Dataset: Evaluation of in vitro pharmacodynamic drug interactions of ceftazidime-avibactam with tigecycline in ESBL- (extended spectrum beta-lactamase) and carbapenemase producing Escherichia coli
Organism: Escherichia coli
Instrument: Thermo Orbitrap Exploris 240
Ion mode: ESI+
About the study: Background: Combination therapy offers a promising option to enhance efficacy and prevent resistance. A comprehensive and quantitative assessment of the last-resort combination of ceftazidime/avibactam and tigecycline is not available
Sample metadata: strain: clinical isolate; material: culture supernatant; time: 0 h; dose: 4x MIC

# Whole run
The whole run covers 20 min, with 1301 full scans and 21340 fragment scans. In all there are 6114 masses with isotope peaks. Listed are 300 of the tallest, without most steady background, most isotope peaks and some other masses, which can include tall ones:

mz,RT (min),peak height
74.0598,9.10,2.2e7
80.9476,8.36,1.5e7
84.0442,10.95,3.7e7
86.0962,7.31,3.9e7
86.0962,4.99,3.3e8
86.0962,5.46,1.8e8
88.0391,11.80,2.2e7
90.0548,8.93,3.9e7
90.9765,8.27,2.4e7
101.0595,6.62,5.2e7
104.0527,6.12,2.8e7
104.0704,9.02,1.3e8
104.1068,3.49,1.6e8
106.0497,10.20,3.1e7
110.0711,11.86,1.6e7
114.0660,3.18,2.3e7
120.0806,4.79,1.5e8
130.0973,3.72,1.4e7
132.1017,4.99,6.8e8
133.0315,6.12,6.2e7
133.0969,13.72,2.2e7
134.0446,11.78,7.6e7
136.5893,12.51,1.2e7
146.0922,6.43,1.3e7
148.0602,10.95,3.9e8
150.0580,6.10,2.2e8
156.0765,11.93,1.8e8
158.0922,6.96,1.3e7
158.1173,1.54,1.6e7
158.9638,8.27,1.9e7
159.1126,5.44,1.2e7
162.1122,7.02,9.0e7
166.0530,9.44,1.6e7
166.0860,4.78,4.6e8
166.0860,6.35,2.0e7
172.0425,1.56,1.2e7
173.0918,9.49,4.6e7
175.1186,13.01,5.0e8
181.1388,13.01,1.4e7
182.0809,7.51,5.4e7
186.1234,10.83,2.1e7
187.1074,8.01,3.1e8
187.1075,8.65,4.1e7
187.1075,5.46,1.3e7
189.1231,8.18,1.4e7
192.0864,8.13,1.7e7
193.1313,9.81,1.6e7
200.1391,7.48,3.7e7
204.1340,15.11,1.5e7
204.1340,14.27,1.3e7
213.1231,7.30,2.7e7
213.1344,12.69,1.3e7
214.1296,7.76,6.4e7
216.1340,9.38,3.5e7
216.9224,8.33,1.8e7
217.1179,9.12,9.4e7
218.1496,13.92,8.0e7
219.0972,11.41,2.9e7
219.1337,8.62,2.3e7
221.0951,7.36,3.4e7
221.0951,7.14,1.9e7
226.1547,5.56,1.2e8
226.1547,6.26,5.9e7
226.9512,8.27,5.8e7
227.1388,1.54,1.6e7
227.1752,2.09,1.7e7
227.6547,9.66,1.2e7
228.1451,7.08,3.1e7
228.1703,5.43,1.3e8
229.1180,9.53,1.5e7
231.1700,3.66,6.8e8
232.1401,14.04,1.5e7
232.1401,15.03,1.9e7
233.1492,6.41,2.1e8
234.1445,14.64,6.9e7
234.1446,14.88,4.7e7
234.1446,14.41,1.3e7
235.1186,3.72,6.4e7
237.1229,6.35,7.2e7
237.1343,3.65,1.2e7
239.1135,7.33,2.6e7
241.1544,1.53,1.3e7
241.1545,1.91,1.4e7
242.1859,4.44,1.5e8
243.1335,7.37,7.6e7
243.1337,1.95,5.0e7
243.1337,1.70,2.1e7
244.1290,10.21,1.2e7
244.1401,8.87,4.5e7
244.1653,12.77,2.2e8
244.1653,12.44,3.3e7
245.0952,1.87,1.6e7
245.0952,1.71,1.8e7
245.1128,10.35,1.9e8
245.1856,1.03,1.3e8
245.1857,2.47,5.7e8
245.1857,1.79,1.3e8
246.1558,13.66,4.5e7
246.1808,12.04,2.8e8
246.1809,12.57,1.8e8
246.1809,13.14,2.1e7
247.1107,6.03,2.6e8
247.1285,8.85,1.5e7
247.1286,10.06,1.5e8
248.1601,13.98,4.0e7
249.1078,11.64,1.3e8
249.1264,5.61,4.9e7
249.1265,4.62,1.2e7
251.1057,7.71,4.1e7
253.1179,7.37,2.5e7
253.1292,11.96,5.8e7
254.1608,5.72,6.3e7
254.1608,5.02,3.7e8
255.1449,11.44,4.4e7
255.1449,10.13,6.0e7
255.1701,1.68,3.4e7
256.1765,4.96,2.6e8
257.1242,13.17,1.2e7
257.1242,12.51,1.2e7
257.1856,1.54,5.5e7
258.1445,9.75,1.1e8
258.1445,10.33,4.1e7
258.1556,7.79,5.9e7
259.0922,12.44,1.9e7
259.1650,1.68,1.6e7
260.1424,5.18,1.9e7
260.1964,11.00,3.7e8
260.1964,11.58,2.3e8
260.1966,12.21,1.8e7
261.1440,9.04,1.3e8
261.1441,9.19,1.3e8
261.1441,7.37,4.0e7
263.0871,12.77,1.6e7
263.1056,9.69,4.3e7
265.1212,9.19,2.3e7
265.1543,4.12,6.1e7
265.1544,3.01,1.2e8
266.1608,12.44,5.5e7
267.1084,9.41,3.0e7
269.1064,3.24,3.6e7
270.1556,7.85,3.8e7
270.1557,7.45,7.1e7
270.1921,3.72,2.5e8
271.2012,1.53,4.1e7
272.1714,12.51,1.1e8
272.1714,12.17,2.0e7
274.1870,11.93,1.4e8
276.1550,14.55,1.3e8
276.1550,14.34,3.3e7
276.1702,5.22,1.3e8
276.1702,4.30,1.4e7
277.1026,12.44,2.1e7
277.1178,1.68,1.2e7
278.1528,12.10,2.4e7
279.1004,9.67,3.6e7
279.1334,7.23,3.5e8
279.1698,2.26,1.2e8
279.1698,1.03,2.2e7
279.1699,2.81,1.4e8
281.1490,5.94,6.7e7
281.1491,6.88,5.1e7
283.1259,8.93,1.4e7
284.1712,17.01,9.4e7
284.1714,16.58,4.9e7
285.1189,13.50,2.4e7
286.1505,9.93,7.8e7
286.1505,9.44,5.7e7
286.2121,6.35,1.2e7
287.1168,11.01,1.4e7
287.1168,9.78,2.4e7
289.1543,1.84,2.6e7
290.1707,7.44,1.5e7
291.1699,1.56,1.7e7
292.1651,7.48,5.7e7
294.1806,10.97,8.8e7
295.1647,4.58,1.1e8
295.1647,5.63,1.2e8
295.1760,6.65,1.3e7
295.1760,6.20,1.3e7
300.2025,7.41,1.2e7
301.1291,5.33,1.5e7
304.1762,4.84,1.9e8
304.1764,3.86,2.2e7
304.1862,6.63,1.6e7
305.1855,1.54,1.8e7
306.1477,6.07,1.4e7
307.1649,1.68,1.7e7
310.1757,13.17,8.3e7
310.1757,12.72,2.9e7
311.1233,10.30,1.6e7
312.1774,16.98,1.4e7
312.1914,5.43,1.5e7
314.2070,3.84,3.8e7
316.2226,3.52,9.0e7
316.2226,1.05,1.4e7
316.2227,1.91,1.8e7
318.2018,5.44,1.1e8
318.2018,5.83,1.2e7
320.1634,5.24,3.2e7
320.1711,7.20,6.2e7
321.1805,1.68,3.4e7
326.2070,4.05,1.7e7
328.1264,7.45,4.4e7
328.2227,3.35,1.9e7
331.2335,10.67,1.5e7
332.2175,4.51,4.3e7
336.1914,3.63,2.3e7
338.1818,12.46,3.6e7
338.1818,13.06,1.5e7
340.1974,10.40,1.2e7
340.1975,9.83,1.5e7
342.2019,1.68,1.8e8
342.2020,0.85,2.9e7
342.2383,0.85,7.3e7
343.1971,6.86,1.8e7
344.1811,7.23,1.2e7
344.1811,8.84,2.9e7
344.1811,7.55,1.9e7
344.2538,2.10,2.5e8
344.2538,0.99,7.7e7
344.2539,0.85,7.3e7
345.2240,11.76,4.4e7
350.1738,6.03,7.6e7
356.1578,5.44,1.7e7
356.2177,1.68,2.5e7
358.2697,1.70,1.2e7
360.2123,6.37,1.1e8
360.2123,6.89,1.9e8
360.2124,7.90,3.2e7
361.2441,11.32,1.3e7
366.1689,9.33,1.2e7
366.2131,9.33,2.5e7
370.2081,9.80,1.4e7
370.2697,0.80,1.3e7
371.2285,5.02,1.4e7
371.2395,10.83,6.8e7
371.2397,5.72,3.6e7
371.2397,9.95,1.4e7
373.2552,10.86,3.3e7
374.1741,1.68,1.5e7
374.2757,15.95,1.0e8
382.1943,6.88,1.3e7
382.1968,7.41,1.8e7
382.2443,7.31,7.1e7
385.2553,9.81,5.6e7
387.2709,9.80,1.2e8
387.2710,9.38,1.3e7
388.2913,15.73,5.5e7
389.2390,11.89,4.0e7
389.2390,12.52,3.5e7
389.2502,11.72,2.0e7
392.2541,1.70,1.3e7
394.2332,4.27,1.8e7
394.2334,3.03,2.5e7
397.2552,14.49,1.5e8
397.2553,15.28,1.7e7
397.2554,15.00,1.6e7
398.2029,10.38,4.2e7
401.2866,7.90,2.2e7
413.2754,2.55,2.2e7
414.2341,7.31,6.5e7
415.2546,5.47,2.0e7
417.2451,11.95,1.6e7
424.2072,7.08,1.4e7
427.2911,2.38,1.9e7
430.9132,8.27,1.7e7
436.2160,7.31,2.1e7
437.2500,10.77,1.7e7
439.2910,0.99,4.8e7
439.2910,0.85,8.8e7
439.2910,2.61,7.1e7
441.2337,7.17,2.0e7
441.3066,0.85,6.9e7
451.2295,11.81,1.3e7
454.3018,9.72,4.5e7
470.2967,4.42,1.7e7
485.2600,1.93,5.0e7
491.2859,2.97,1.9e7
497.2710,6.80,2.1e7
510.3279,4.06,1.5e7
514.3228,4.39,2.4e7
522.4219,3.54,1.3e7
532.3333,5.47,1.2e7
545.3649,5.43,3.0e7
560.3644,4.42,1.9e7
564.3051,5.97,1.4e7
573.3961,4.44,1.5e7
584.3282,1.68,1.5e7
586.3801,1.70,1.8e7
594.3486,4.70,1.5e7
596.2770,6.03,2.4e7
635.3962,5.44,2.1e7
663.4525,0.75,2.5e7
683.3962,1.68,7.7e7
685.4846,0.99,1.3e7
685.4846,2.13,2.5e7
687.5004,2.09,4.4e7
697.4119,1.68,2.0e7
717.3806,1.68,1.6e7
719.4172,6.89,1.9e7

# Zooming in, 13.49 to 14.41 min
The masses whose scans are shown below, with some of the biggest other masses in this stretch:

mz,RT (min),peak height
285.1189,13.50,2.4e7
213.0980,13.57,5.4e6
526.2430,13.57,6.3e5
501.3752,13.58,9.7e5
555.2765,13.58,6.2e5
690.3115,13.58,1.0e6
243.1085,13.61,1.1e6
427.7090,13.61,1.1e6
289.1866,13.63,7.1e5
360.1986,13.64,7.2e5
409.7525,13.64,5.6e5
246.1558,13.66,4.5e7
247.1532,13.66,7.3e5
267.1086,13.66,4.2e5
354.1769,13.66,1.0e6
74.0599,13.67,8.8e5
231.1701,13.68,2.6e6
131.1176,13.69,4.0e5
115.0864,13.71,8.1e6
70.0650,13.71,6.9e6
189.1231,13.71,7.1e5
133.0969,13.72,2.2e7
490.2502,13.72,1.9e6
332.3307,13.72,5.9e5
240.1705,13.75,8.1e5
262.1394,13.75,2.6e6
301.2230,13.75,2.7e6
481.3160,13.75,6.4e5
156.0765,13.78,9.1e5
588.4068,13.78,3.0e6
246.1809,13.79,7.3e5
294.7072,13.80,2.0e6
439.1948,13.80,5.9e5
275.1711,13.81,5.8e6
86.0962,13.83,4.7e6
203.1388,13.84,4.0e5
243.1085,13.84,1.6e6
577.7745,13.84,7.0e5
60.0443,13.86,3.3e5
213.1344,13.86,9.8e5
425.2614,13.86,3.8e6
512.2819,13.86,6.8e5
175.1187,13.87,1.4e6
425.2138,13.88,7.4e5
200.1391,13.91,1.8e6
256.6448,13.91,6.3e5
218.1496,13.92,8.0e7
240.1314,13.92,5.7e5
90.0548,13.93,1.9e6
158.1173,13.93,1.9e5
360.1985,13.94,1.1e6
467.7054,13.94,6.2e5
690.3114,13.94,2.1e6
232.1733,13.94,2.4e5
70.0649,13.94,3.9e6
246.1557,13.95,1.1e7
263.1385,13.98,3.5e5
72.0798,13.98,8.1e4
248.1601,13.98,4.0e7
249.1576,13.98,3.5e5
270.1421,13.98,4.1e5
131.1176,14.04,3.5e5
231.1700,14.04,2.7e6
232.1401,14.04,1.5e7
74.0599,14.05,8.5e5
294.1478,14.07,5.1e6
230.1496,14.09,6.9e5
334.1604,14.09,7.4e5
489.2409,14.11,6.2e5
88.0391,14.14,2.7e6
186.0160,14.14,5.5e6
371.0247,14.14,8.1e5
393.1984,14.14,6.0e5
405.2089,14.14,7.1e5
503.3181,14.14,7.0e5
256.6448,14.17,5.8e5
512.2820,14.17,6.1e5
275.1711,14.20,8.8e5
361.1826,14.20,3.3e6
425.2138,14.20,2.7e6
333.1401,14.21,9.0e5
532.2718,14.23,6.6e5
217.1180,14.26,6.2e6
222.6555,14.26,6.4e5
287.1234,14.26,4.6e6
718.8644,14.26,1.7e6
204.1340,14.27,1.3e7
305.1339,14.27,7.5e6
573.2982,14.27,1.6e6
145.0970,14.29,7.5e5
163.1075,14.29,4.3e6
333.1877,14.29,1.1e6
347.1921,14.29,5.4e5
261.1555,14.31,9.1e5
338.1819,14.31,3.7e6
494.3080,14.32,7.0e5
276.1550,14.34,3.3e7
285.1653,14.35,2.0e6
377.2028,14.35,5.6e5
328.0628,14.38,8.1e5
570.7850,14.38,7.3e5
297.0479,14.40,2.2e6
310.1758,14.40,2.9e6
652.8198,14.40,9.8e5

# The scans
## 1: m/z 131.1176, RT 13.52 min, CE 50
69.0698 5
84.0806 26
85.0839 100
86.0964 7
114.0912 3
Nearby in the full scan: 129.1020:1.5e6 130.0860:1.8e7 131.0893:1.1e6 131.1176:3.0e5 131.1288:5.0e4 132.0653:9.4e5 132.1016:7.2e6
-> C6H15N2O+; most likely C6H14N2O as [M+H]+. No structure assigned. Some main peaks are unassigned, so the spectrum may be mixed. The spectrum may be mixed.

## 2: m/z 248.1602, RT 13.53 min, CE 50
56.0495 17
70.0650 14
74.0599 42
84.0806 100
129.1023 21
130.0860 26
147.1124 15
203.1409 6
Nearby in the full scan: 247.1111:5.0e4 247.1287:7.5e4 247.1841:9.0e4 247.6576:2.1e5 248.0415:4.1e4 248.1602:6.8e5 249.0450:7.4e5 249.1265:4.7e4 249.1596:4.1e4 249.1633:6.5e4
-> Likely Thr-Lys, CC(O)C(N)C(=O)NC(CCCCN)C(=O)O or a close isomer (C10H21N3O4, [M+H]+). (p = 0.73). Class: Carboxylic acids and derivatives.
Peaks:
  147.1124: C6H15N2O2+
  130.0860: C6H12NO2+
  129.1023: C6H13N2O+
  84.0806: C5H10N+
  74.0599: C3H8NO+
  70.0650: C4H8N+
  56.0495: C3H6N+

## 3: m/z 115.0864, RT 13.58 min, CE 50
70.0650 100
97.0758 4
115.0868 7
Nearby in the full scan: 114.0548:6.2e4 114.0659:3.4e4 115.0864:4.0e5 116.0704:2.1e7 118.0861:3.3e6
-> The ion is C5H11N2O+. (p = 1.00). Class: Carboxylic acids and derivatives.
Possible structures (probability):
  3-aminopiperidin-2-one, NC1CCCNC1=O as [M+H]+ (0.27)
  Ornithine, NCCCC(N)C(=O)O as [M+H-H2O]+ (0.27)
  prolinamide, NC(=O)C1CCCN1 as [M+H]+ (0.07)
  something else (0.39)
Peaks:
  115.0868: C5H11N2O+ precursor
  70.0650: C4H8N+ loss of CH3NO

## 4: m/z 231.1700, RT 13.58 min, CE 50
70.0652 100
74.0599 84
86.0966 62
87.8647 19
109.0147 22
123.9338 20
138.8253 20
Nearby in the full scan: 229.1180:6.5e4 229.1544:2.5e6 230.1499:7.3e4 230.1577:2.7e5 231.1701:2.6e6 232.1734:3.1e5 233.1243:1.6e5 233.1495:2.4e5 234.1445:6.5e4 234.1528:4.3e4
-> Tentatively ValylIsoleucine, CCC(C)C(NC(=O)C(N)C(C)C)C(=O)O or a related isomer (C11H22N2O3, [M+H]+). (p = 0.54). Class: Carboxylic acids and derivatives.
Peaks:
  86.0966: C5H12N+
  74.0599: C3H8NO+
  70.0652: C4H8N+

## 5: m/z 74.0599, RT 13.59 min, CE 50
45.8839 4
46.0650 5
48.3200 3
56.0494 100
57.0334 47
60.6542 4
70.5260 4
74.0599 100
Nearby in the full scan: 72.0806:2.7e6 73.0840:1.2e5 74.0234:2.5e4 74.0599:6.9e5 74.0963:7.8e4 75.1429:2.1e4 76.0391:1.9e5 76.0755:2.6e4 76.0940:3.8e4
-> The ion is C3H8NO+. May be an in-source fragment. (p = 1.00).
Peaks:
  74.0599: C3H8NO+ precursor
  57.0334: C3H5O+ loss of NH3
  56.0494: C3H6N+ loss of H2O
  46.0650: C2H8N+ loss of CO

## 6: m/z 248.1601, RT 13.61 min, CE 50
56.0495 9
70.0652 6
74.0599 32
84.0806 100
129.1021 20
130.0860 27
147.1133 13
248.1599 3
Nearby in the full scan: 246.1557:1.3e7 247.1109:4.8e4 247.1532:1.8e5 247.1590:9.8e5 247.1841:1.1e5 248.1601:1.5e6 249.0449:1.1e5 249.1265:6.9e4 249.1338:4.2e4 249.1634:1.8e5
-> Likely Thr-Lys, CC(O)C(N)C(=O)NC(CCCCN)C(=O)O or a close isomer (C10H21N3O4, [M+H]+). (p = 0.73).
Peaks:
  248.1599: C10H22N3O4+ precursor
  147.1133: C6H15N2O2+
  130.0860: C6H12NO2+
  129.1021: C6H13N2O+
  84.0806: C5H10N+
  74.0599: C3H8NO+
  70.0652: C4H8N+
  56.0495: C3H6N+

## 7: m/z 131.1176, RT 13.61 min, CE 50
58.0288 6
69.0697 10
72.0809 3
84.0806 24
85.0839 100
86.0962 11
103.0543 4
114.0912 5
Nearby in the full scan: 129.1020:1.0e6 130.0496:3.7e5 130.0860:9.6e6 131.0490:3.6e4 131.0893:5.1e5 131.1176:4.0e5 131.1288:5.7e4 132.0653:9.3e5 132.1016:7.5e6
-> The ion is C6H15N2O+. Some main peaks are unassigned, so the spectrum may be mixed. The spectrum may be mixed.

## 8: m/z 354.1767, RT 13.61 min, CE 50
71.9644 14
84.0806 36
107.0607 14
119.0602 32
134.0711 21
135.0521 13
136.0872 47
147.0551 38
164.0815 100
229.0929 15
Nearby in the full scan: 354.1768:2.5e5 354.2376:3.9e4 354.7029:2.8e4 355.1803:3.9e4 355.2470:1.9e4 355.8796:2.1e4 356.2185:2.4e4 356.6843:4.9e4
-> C15H24N5O5+; most likely C15H23N5O5 as [M+H]+. No structure assigned. (p = 0.74).
Peaks:
  229.0929: C8H13N4O4+
  164.0815: C8H10N3O+
  147.0551: C8H7N2O+
  136.0872: C7H10N3+
  134.0711: C7H8N3+
  119.0602: C7H7N2+
  107.0607: C6H7N2+
  84.0806: C5H10N+

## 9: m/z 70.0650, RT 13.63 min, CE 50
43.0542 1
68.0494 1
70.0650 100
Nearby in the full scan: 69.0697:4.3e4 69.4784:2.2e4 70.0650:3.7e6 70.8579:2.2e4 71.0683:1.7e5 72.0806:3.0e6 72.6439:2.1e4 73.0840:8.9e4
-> The ion is C4H8N+. (p = 0.99).
Peaks:
  70.0650: C4H8N+ precursor
  43.0542: C3H7+ loss of HCN

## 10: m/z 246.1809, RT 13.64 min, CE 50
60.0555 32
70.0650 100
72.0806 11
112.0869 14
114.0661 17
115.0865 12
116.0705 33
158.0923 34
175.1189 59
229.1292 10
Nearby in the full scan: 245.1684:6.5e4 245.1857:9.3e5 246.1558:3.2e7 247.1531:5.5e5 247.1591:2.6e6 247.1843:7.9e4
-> C11H24N3O3+; most likely C11H23N3O3 as [M+H]+. No structure assigned. (p = 0.88) Class: Carboxylic acids and derivatives. The spectrum may be mixed.
Peaks:
  158.0923: C6H12N3O2+ loss of C5H12O
  116.0705: C5H10NO2+
  115.0865: C5H11N2O+
  114.0661: C4H8N3O+
  112.0869: C5H10N3+
  72.0806: C4H10N+
  70.0650: C4H8N+

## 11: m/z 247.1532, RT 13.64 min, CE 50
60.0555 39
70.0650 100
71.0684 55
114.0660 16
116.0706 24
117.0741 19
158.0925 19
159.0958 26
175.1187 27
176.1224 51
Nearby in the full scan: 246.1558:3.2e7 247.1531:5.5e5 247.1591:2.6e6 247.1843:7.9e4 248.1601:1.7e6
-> Low-mass fragments fit 158.0925 C6H12N3O2+, 114.0660 C4H8N3O+, 70.0650 C4H8N+. Often a marker: 70.0650 (proline immonium); isomers are possible. No formula scored well. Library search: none. The spectrum may be mixed.

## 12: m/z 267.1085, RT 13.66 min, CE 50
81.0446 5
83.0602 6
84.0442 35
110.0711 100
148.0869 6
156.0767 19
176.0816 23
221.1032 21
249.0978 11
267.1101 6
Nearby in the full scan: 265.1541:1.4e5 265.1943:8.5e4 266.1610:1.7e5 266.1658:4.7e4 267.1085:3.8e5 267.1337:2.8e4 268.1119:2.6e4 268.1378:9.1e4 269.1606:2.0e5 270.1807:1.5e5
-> Tentatively O=C1CCC(C(=O)NC(Cc2cnc[nH]2)C(=O)O)N1 or a related isomer (C11H14N4O4, [M+H]+). (p = 0.52). Class: Carboxylic acids and derivatives.
Possible structures for C11H14N4O4 [M+H]+ (probability):
  O=C1CCC(C(=O)NC(Cc2cnc[nH]2)C(=O)O)N1 (0.37)
  something else (0.63)
Peaks:
  267.1101: C11H15N4O4+ precursor
  249.0978: C11H13N4O3+ loss of H2O
  221.1032: C10H13N4O2+ loss of CH2O2
  176.0816: C9H10N3O+ loss of C2H5NO3
  156.0767: C6H10N3O2+
  148.0869: C8H10N3+
  110.0711: C5H8N3+
  84.0442: C4H6NO+
  83.0602: C4H7N2+
  81.0446: C4H5N2+

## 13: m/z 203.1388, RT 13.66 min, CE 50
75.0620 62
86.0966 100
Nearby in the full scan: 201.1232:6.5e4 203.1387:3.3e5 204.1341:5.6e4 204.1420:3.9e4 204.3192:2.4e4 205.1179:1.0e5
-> C9H19N2O3+; most likely C9H18N2O3 as [M+H]+. No structure assigned. (p = 0.92). Class: Carboxylic acids and derivatives. This scan alone may not settle the call.
Possible structures for C9H18N2O3 [M+H]+ (probability):
  Ala-Leu, CC(C)CC(NC(=O)C(C)N)C(=O)O (0.48)
  Ala-Ile, CCC(C)C(NC(=O)C(C)N)C(=O)O (0.09)
  something else (0.43)
Peaks:
  86.0966: C5H12N+

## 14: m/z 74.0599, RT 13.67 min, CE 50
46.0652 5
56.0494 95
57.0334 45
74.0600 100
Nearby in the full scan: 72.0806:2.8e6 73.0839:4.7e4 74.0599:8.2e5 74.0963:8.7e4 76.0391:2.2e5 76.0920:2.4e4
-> C3H8NO+; most likely C3H7NO as [M+H]+. No structure assigned. (p = 0.89).
Possible structures for C3H7NO [M+H]+ (probability):
  Aminoacetone, CC(=O)CN (0.39)
  Propanamide, CCC(N)=O (0.09)
  2-aminoprop-2-en-1-ol, C=C(N)CO (0.03)
  something else (0.49)
Peaks:
  74.0600: C3H8NO+ precursor
  57.0334: C3H5O+ loss of NH3
  56.0494: C3H6N+ loss of H2O
  46.0652: C2H8N+ loss of CO

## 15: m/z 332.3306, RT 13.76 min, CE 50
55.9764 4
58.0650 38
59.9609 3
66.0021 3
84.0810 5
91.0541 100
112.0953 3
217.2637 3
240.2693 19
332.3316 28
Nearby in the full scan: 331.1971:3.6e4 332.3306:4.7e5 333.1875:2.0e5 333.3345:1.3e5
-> [M]+ of C23H42N: Benzyl-dimethyl-tetradecylammonium, CCCCCCCCCCCCCC[N+](C)(C)Cc1ccccc1, or an isomer much like it. (p = 0.95). Class: Benzene and substituted derivatives.
Peaks:
  332.3316: C23H42N+ precursor
  240.2693: C16H34N+ loss of C7H8
  91.0541: C7H7+
  84.0810: C5H10N+
  58.0650: C3H8N+

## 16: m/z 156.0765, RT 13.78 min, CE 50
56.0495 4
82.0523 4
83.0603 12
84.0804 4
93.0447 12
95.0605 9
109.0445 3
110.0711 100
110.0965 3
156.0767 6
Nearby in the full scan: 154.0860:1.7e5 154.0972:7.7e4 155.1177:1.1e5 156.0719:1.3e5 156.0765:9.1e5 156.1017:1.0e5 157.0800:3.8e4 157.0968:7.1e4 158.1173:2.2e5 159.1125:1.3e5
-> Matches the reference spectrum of histidine. Formula C6H9N3O2, ion [M+H]+, structure NC(Cc1cnc[nH]1)C(=O)O.
Peaks:
  156.0767: C6H10N3O2+ precursor
  110.0711: C5H8N3+ histidine immonium
  95.0605: C5H7N2+ loss of CH3NO2
  93.0447: C5H5N2+ loss of CH5NO2
  83.0603: C4H7N2+ (*Cc1cnc[nH]1)
  56.0495: C3H6N+

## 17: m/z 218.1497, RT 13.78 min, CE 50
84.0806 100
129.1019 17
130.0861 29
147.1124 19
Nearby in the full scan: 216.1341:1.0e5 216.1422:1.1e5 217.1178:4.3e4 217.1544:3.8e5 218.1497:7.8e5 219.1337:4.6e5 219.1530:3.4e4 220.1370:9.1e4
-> The ion is C9H20N3O3+. (p = 1.00). Class: Carboxylic acids and derivatives.
Peaks:
  147.1124: C6H15N2O2+ loss of C3H5NO
  130.0861: C6H12NO2+ loss of C3H8N2O
  129.1019: C6H13N2O+ loss of C3H7NO2
  84.0806: C5H10N+

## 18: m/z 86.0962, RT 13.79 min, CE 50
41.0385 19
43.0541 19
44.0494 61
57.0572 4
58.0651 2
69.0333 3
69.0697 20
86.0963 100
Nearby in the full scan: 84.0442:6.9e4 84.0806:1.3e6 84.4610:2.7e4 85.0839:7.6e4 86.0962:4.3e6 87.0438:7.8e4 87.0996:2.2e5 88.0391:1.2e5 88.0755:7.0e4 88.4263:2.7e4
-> The ion is C5H12N+. May be an in-source fragment. (p = 1.00).
Peaks:
  86.0963: C5H12N+ precursor
  69.0697: C5H9+ loss of NH3
  44.0494: C2H6N+ loss of C3H6
  43.0541: C3H7+ loss of C2H5N
  41.0385: C3H5+ loss of C2H7N

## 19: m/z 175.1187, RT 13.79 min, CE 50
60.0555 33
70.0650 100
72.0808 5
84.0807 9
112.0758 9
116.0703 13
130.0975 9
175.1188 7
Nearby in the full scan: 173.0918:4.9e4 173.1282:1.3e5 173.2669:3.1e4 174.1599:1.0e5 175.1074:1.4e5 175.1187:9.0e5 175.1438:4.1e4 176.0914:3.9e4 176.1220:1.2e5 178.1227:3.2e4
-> Arginine, C6H14N4O2, [M+H]+, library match (level 2). SMILES N=C(N)NCCCC(N)C(=O)O. (Organic acids and derivatives / Carboxylic acids and derivatives).
Peaks:
  175.1188: C6H15N4O2+ precursor
  130.0975: C5H12N3O+ loss of CH3NO
  116.0703: C5H10NO2+ (*CCCC(N)C(=O)O)
  72.0808: C4H10N+
  70.0650: C4H8N+

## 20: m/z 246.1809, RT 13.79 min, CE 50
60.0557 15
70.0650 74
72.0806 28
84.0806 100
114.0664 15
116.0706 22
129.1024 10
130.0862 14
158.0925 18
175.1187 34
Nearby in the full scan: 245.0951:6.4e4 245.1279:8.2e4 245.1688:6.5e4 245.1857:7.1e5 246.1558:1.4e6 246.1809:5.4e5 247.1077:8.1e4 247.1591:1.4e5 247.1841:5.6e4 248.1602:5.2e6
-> C11H24N3O3+; most likely C11H23N3O3 as [M+H]+. No structure assigned. (p = 0.92). Class: Carboxylic acids and derivatives.
Possible structures for C11H23N3O3 [M+H]+ (probability):
  Valyllysine, CC(C)C(N)C(=O)NC(CCCCN)C(=O)O (0.39)
  Lysylvaline, CC(C)C(NC(=O)C(N)CCCCN)C(=O)O (0.05)
  something else (0.56)
Peaks:
  158.0925: C6H12N3O2+ loss of C5H12O
  130.0862: C6H12NO2+
  129.1024: C6H13N2O+
  116.0706: C5H10NO2+
  114.0664: C4H8N3O+
  84.0806: C5H10N+
  72.0806: C4H10N+
  70.0650: C4H8N+

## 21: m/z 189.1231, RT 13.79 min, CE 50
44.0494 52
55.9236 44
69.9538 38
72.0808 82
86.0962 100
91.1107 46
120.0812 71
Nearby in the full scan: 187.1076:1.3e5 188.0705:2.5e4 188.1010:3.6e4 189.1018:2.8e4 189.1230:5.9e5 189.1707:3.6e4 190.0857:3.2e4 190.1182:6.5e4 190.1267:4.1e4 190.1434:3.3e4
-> The ion is C8H17N2O3+. (p = 1.00). Class: Carboxylic acids and derivatives. May be an in-source fragment.
Peaks:
  86.0962: C5H12N+
  72.0808: C4H10N+
  44.0494: C2H6N+

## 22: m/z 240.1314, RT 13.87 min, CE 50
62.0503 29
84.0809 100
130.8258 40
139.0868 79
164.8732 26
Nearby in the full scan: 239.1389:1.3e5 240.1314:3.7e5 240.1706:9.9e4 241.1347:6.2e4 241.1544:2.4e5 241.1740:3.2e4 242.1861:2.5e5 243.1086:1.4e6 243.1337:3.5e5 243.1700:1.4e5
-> C9H19N3NaO3+; most likely C9H19N3O3 as [M+Na]+. No structure assigned. Another ion of the same compound would help confirm this. (p = 0.92).
Peaks:
  139.0868: C7H11N2O+
  84.0809: C5H10N+

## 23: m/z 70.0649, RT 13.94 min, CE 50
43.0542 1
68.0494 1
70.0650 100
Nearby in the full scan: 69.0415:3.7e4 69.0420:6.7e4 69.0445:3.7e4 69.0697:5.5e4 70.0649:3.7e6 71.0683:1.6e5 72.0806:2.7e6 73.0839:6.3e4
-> The ion is C4H8N+. May be an in-source fragment. (p = 0.99).
Peaks:
  70.0650: C4H8N+ precursor
  43.0542: C3H7+ loss of HCN

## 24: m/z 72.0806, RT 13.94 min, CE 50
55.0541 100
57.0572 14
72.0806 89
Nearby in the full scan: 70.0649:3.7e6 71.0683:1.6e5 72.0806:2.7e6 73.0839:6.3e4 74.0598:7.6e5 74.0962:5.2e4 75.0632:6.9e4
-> The ion is C4H10N+. (p = 1.00).
Peaks:
  72.0806: C4H10N+ precursor
  55.0541: C4H7+ loss of NH3

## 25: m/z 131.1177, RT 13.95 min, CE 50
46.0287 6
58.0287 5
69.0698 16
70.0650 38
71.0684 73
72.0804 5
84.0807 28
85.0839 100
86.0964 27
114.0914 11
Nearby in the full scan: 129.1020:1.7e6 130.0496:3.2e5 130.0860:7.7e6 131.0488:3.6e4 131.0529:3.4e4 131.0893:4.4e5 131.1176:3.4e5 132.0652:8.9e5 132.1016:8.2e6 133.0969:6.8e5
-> The ion is C6H15N2O+. Some main peaks are unassigned, so the spectrum may be mixed. The spectrum may be mixed.

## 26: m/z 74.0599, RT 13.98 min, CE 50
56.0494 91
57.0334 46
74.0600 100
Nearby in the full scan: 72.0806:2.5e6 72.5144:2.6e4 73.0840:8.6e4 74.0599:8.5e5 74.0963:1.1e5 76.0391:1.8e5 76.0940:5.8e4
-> C3H8NO+; most likely C3H7NO as [M+H]+. No structure assigned. (p = 0.89).
Possible structures for C3H7NO [M+H]+ (probability):
  Aminoacetone, CC(=O)CN (0.39)
  Propanamide, CCC(N)=O (0.09)
  2-aminoprop-2-en-1-ol, C=C(N)CO (0.03)
  something else (0.49)
Peaks:
  74.0600: C3H8NO+ precursor
  57.0334: C3H5O+ loss of NH3
  56.0494: C3H6N+ loss of H2O

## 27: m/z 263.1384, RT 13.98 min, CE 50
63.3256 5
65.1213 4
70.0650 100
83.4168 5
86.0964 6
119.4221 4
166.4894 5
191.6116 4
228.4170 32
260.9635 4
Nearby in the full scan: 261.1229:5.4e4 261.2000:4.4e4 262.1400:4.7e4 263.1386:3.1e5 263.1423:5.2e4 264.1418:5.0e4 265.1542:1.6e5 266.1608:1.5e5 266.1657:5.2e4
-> Ion formula probably C14H19N2O3+. (p = 0.57).
Possible structures for C14H18N2O3 [M+H]+ (probability):
  Prolylyphenylalanine, O=C(O)C(Cc1ccccc1)NC(=O)C1CCCN1 (0.20)
  something else (0.80)
Peaks:
  86.0964: C5H12N+
  70.0650: C4H8N+

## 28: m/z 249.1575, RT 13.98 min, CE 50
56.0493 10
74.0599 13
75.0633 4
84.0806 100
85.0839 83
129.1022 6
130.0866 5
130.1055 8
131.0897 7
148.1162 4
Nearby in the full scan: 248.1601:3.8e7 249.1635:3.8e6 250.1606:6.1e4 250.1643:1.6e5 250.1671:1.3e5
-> Low-mass fragments fit 130.0866 C6H12NO2+, 129.1022 C6H13N2O+, 84.0806 C5H10N+, 74.0599 C3H8NO+, 56.0493 C3H6N+. Often a marker: 84.0806 (lysine or pipecolate immonium); isomers are possible. No formula scored well. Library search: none. The spectrum may be mixed.

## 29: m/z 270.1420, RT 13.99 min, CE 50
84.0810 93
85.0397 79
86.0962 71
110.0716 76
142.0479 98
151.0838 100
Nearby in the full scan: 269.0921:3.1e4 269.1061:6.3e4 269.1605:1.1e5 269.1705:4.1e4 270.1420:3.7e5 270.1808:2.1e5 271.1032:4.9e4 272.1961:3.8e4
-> This mass peaks at the same time as that of scan 2, and together they fit one molecule, C10H21N3O4, as [M+H]+ there and [M+Na]+ here. The ion is then C10H21N3NaO4+.
Peaks:
  151.0838: C6H12N2NaO+
  142.0479: C4H9NNaO3+
  110.0716: C5H8N3+
  86.0962: C5H12N+
  85.0397: C3H5N2O+
  84.0810: C5H10N+

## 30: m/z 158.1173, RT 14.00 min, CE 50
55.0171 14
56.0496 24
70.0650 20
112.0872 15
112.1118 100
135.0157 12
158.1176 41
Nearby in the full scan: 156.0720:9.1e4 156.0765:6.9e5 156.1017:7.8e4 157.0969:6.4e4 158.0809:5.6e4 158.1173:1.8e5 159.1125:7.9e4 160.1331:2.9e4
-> C8H16NO2+; most likely C8H15NO2 as [M+H]+. No structure assigned. (p = 0.81). Class: Carboxylic acids and derivatives.
Possible structures for C8H15NO2 [M+H]+ (probability):
  2-(ethenylamino)-4-methylpentanoic acid, C=CNC(CC(C)C)C(=O)O (0.18)
  2-methyl-4-(2-methylpropyl)-1,3-oxazolidin-5-one, CC(C)CC1NC(C)OC1=O (0.09)
  2-(pentylideneamino)propanoic acid, CCCCC=NC(C)C(=O)O (0.06)
  C=CNC(C(=O)O)C(C)CC (in silico) (0.05)
  something else (0.62)
Peaks:
  158.1176: C8H16NO2+ precursor
  112.1118: C7H14N+ loss of CH2O2
  70.0650: C4H8N+ loss of C4H8O2
  56.0496: C3H6N+
  55.0171: C3H3O+

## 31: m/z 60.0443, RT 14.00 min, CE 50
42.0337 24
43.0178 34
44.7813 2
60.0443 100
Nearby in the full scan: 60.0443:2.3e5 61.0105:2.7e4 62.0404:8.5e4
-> [M+H]+ of C2H5NO, probably Acetamide, CC(N)=O. (p = 0.80).
Possible structures for C2H5NO [M+H]+ (probability):
  Acetamide, CC(N)=O (0.80)
  something else (0.20)
Peaks:
  60.0443: C2H6NO+ precursor
  43.0178: C2H3O+ loss of NH3
  42.0337: C2H4N+ loss of H2O

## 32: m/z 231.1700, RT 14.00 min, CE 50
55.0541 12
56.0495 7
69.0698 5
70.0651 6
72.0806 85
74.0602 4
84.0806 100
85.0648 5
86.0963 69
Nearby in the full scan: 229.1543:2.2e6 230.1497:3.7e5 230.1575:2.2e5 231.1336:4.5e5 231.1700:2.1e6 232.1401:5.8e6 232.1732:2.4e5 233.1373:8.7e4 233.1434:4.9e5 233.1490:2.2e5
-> Tentatively ValylIsoleucine, CCC(C)C(NC(=O)C(N)C(C)C)C(=O)O or a related isomer (C11H22N2O3, [M+H]+). (p = 0.51). Class: Carboxylic acids and derivatives.
Peaks:
  86.0963: C5H12N+
  85.0648: C5H9O+
  84.0806: C5H10N+
  72.0806: C4H10N+
  70.0651: C4H8N+
  69.0698: C5H9+
  56.0495: C3H6N+
  55.0541: C4H7+

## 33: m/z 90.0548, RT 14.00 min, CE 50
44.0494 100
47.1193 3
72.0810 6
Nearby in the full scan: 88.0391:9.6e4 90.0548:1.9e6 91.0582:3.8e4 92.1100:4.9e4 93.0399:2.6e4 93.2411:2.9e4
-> Tentatively Alanine, CC(N)C(=O)O (C3H7NO2, [M+H]+). (p = 0.51). Class: Carboxylic acids and derivatives.
Possible structures for C3H7NO2 [M+H]+ (probability):
  Alanine, CC(N)C(=O)O (0.51)
  Sarcosine, CNCC(=O)O (0.13)
  something else (0.36)
Peaks:
  44.0494: C2H6N+ loss of CH2O2

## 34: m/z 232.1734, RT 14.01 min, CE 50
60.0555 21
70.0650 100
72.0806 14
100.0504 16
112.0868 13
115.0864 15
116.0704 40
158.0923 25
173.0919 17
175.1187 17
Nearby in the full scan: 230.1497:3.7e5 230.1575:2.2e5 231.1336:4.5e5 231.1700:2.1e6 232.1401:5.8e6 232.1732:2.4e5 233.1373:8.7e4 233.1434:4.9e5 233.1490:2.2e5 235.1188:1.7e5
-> C11H23N2O3+; most likely C11H22N2O3 as [M+H]+. No structure assigned. (p = 0.82) Class: Carboxylic acids and derivatives. The selected precursor is its M+1 isotope peak. The spectrum may be mixed.

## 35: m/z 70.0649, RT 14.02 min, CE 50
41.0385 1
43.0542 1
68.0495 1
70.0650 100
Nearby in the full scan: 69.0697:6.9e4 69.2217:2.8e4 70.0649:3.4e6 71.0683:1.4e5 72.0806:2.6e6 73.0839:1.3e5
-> The ion is C4H8N+. (p = 0.99).
Peaks:
  70.0650: C4H8N+ precursor
  43.0542: C3H7+ loss of HCN
  41.0385: C3H5+ loss of CH3N

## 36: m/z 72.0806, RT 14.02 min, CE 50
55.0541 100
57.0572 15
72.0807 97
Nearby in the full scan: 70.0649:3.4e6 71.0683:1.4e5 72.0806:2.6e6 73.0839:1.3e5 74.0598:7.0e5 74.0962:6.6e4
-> The ion is C4H10N+. May be an in-source fragment. (p = 1.00).
Peaks:
  72.0807: C4H10N+ precursor
  55.0541: C4H7+ loss of NH3

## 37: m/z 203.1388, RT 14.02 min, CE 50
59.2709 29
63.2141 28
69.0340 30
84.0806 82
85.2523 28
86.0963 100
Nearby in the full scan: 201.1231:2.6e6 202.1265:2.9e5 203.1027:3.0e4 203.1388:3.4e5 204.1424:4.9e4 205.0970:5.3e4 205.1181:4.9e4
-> The ion is C9H19N2O3+. (p = 0.94).
Peaks:
  86.0963: C5H12N+
  84.0806: C5H10N+
  69.0340: C4H5O+

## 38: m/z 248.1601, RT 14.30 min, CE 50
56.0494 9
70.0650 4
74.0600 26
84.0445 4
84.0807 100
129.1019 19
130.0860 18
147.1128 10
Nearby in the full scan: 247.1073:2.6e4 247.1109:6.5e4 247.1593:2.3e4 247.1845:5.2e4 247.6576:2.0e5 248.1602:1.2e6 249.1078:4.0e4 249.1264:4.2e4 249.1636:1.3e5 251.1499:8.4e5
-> Likely Thr-Lys, CC(O)C(N)C(=O)NC(CCCCN)C(=O)O or a close isomer (C10H21N3O4, [M+H]+). (p = 0.73). Class: Carboxylic acids and derivatives.
Peaks:
  147.1128: C6H15N2O2+
  130.0860: C6H12NO2+
  129.1019: C6H13N2O+
  84.0807: C5H10N+
  74.0600: C3H8NO+
  70.0650: C4H8N+
  56.0494: C3H6N+

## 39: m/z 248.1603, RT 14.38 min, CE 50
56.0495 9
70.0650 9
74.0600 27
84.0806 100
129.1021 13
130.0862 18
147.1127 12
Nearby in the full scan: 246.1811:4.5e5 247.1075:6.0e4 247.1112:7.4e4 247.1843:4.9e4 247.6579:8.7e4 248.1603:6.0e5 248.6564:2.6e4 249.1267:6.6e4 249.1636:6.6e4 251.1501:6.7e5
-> Likely Thr-Lys, CC(O)C(N)C(=O)NC(CCCCN)C(=O)O or a close isomer (C10H21N3O4, [M+H]+). (p = 0.73). Class: Carboxylic acids and derivatives.
Peaks:
  147.1127: C6H15N2O2+
  130.0862: C6H12NO2+
  129.1021: C6H13N2O+
  84.0806: C5H10N+
  74.0600: C3H8NO+
  70.0650: C4H8N+
  56.0495: C3H6N+

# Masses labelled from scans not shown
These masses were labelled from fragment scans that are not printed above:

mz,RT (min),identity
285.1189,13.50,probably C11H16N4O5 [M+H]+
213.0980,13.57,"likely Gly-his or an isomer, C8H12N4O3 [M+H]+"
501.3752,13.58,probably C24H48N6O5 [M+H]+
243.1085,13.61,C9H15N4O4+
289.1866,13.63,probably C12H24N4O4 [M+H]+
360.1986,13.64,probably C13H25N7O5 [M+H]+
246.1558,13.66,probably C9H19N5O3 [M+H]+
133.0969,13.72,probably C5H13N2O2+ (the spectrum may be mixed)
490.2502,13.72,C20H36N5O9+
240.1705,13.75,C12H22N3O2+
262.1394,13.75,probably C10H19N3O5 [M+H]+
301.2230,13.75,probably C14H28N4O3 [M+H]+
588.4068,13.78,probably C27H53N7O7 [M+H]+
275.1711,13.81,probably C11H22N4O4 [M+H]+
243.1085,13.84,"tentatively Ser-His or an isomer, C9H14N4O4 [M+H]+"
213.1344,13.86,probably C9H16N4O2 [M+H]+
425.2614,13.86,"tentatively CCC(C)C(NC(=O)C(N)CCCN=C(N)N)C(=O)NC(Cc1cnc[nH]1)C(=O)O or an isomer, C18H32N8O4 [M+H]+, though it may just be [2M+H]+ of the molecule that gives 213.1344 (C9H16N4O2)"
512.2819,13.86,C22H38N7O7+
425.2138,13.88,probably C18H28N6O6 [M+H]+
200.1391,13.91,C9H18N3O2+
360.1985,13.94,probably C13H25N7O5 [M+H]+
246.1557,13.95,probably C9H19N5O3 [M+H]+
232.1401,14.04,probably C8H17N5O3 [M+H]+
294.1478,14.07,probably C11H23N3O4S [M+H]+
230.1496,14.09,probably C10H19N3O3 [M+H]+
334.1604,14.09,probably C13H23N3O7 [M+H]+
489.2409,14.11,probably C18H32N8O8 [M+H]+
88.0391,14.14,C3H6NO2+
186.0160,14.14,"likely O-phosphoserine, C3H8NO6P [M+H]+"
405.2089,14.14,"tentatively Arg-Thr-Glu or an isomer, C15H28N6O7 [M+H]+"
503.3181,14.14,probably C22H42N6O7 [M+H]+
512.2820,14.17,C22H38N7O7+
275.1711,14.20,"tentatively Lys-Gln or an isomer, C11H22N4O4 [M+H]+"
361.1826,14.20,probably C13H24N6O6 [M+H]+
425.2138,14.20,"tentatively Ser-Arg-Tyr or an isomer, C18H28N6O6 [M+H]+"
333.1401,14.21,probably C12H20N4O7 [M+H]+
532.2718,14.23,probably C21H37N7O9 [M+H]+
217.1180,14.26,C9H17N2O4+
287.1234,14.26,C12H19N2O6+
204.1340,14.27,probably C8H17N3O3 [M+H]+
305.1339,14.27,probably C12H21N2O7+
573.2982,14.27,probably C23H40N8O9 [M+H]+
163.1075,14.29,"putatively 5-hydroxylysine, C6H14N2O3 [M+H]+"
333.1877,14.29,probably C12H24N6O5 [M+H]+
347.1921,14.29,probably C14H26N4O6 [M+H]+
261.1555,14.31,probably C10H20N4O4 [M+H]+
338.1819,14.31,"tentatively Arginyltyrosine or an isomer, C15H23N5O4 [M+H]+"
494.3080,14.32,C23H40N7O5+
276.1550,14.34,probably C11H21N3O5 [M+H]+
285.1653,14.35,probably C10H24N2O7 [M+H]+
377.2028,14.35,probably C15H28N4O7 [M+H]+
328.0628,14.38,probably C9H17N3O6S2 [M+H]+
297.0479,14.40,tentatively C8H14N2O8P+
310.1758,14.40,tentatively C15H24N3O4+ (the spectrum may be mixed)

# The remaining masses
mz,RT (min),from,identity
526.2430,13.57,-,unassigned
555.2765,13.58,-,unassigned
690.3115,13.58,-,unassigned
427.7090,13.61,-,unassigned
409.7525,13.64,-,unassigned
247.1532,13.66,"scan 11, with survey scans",probably an isotope peak of 246.1558
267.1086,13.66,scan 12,"tentatively O=C1CCC(C(=O)NC(Cc2cnc[nH]2)C(=O)O)N1 or an isomer, C11H14N4O4 [M+H]+"
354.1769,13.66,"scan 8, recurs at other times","probably C15H23N5O5 [M+H]+ (perhaps background, or a peak's tail)"
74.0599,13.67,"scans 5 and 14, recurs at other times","probably C3H7NO [M+H]+ (perhaps background, or a peak's tail)"
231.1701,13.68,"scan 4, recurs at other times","tentatively ValylIsoleucine or an isomer, C11H22N2O3 [M+H]+ (perhaps background, or a peak's tail)"
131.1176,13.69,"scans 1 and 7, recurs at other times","probably C6H14N2O [M+H]+ (the spectrum may be mixed) (perhaps background, or a peak's tail)"
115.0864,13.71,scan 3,C5H11N2O+
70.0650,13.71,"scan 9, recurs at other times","C4H8N+ (perhaps background, or a peak's tail)"
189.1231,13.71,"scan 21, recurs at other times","C8H17N2O3+ (perhaps background, or a peak's tail)"
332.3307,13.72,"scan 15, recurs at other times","Benzyl-dimethyl-tetradecylammonium or an isomer, C23H42N [M]+, usually a lab contaminant (perhaps background, or a peak's tail)"
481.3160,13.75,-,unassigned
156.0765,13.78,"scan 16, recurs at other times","putatively histidine, C6H9N3O2 [M+H]+ (perhaps background, or a peak's tail)"
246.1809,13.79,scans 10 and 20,probably C11H23N3O3 [M+H]+ (the spectrum may be mixed)
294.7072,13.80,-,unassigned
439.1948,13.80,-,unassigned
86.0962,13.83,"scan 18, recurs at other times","C5H12N+ (perhaps background, or a peak's tail)"
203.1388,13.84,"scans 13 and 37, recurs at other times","probably C9H18N2O3 [M+H]+ (perhaps background, or a peak's tail)"
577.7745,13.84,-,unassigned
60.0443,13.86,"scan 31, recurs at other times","likely Acetamide, C2H5NO [M+H]+ (perhaps background, or a peak's tail)"
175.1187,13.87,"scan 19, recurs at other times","putatively Arginine, C6H14N4O2 [M+H]+ (perhaps background, or a peak's tail)"
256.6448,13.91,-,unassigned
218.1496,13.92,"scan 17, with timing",probably [M+H]+ of the molecule that gives 240.1314 (C9H19N3O3)
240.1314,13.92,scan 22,probably C9H19N3O3 [M+Na]+
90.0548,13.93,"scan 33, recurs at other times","tentatively Alanine, C3H7NO2 [M+H]+ (perhaps background, or a peak's tail)"
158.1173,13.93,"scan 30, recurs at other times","probably C8H15NO2 [M+H]+ (perhaps background, or a peak's tail)"
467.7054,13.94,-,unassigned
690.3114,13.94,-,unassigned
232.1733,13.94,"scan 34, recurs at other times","perhaps an isotope peak of C11H23N2O3+ (perhaps background, or a peak's tail)"
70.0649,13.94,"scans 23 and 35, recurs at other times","C4H8N+ (perhaps background, or a peak's tail)"
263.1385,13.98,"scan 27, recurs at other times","tentatively C14H19N2O3+ (perhaps background, or a peak's tail)"
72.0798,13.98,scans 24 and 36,C4H10N+
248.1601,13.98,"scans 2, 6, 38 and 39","likely Thr-Lys or an isomer, C10H21N3O4 [M+H]+"
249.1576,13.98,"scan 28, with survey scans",probably an isotope peak of 246.1557
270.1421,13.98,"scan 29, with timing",probably [M+Na]+ of the molecule that gives 248.1601 (likely Thr-Lys or an isomer)
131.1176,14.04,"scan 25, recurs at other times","probably C6H15N2O+ (the spectrum may be mixed) (perhaps background, or a peak's tail)"
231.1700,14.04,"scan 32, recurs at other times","tentatively ValylIsoleucine or an isomer, C11H22N2O3 [M+H]+ (perhaps background, or a peak's tail)"
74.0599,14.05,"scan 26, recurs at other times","probably C3H7NO [M+H]+ (perhaps background, or a peak's tail)"
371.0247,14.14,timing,probably [2M+H]+ of the molecule that gives 186.0160 (likely O-phosphoserine)
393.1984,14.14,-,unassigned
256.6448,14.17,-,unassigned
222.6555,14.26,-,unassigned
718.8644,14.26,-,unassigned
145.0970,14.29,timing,probably [M+H-H2O]+ of the molecule that gives 163.1075 (putatively 5-hydroxylysine)
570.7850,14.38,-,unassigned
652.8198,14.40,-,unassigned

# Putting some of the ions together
- At 13.92 min, 2 masses probably come from one molecule, C9H19N3O3: 240.1314 [M+Na]+ and 218.1496 [M+H]+.
- At 13.98 min, 2 masses probably come from one molecule, likely Thr-Lys or an isomer (C10H21N3O4): 248.1601 [M+H]+ and 270.1421 [M+Na]+.
- At 14.14 min, 2 masses probably come from one molecule, likely O-phosphoserine (C3H8NO6P): 186.0160 [M+H]+ and 371.0247 [2M+H]+.
- At 14.29 min, 2 masses probably come from one molecule, putatively 5-hydroxylysine (C6H14N2O3): 163.1075 [M+H]+ and 145.0970 [M+H-H2O]+.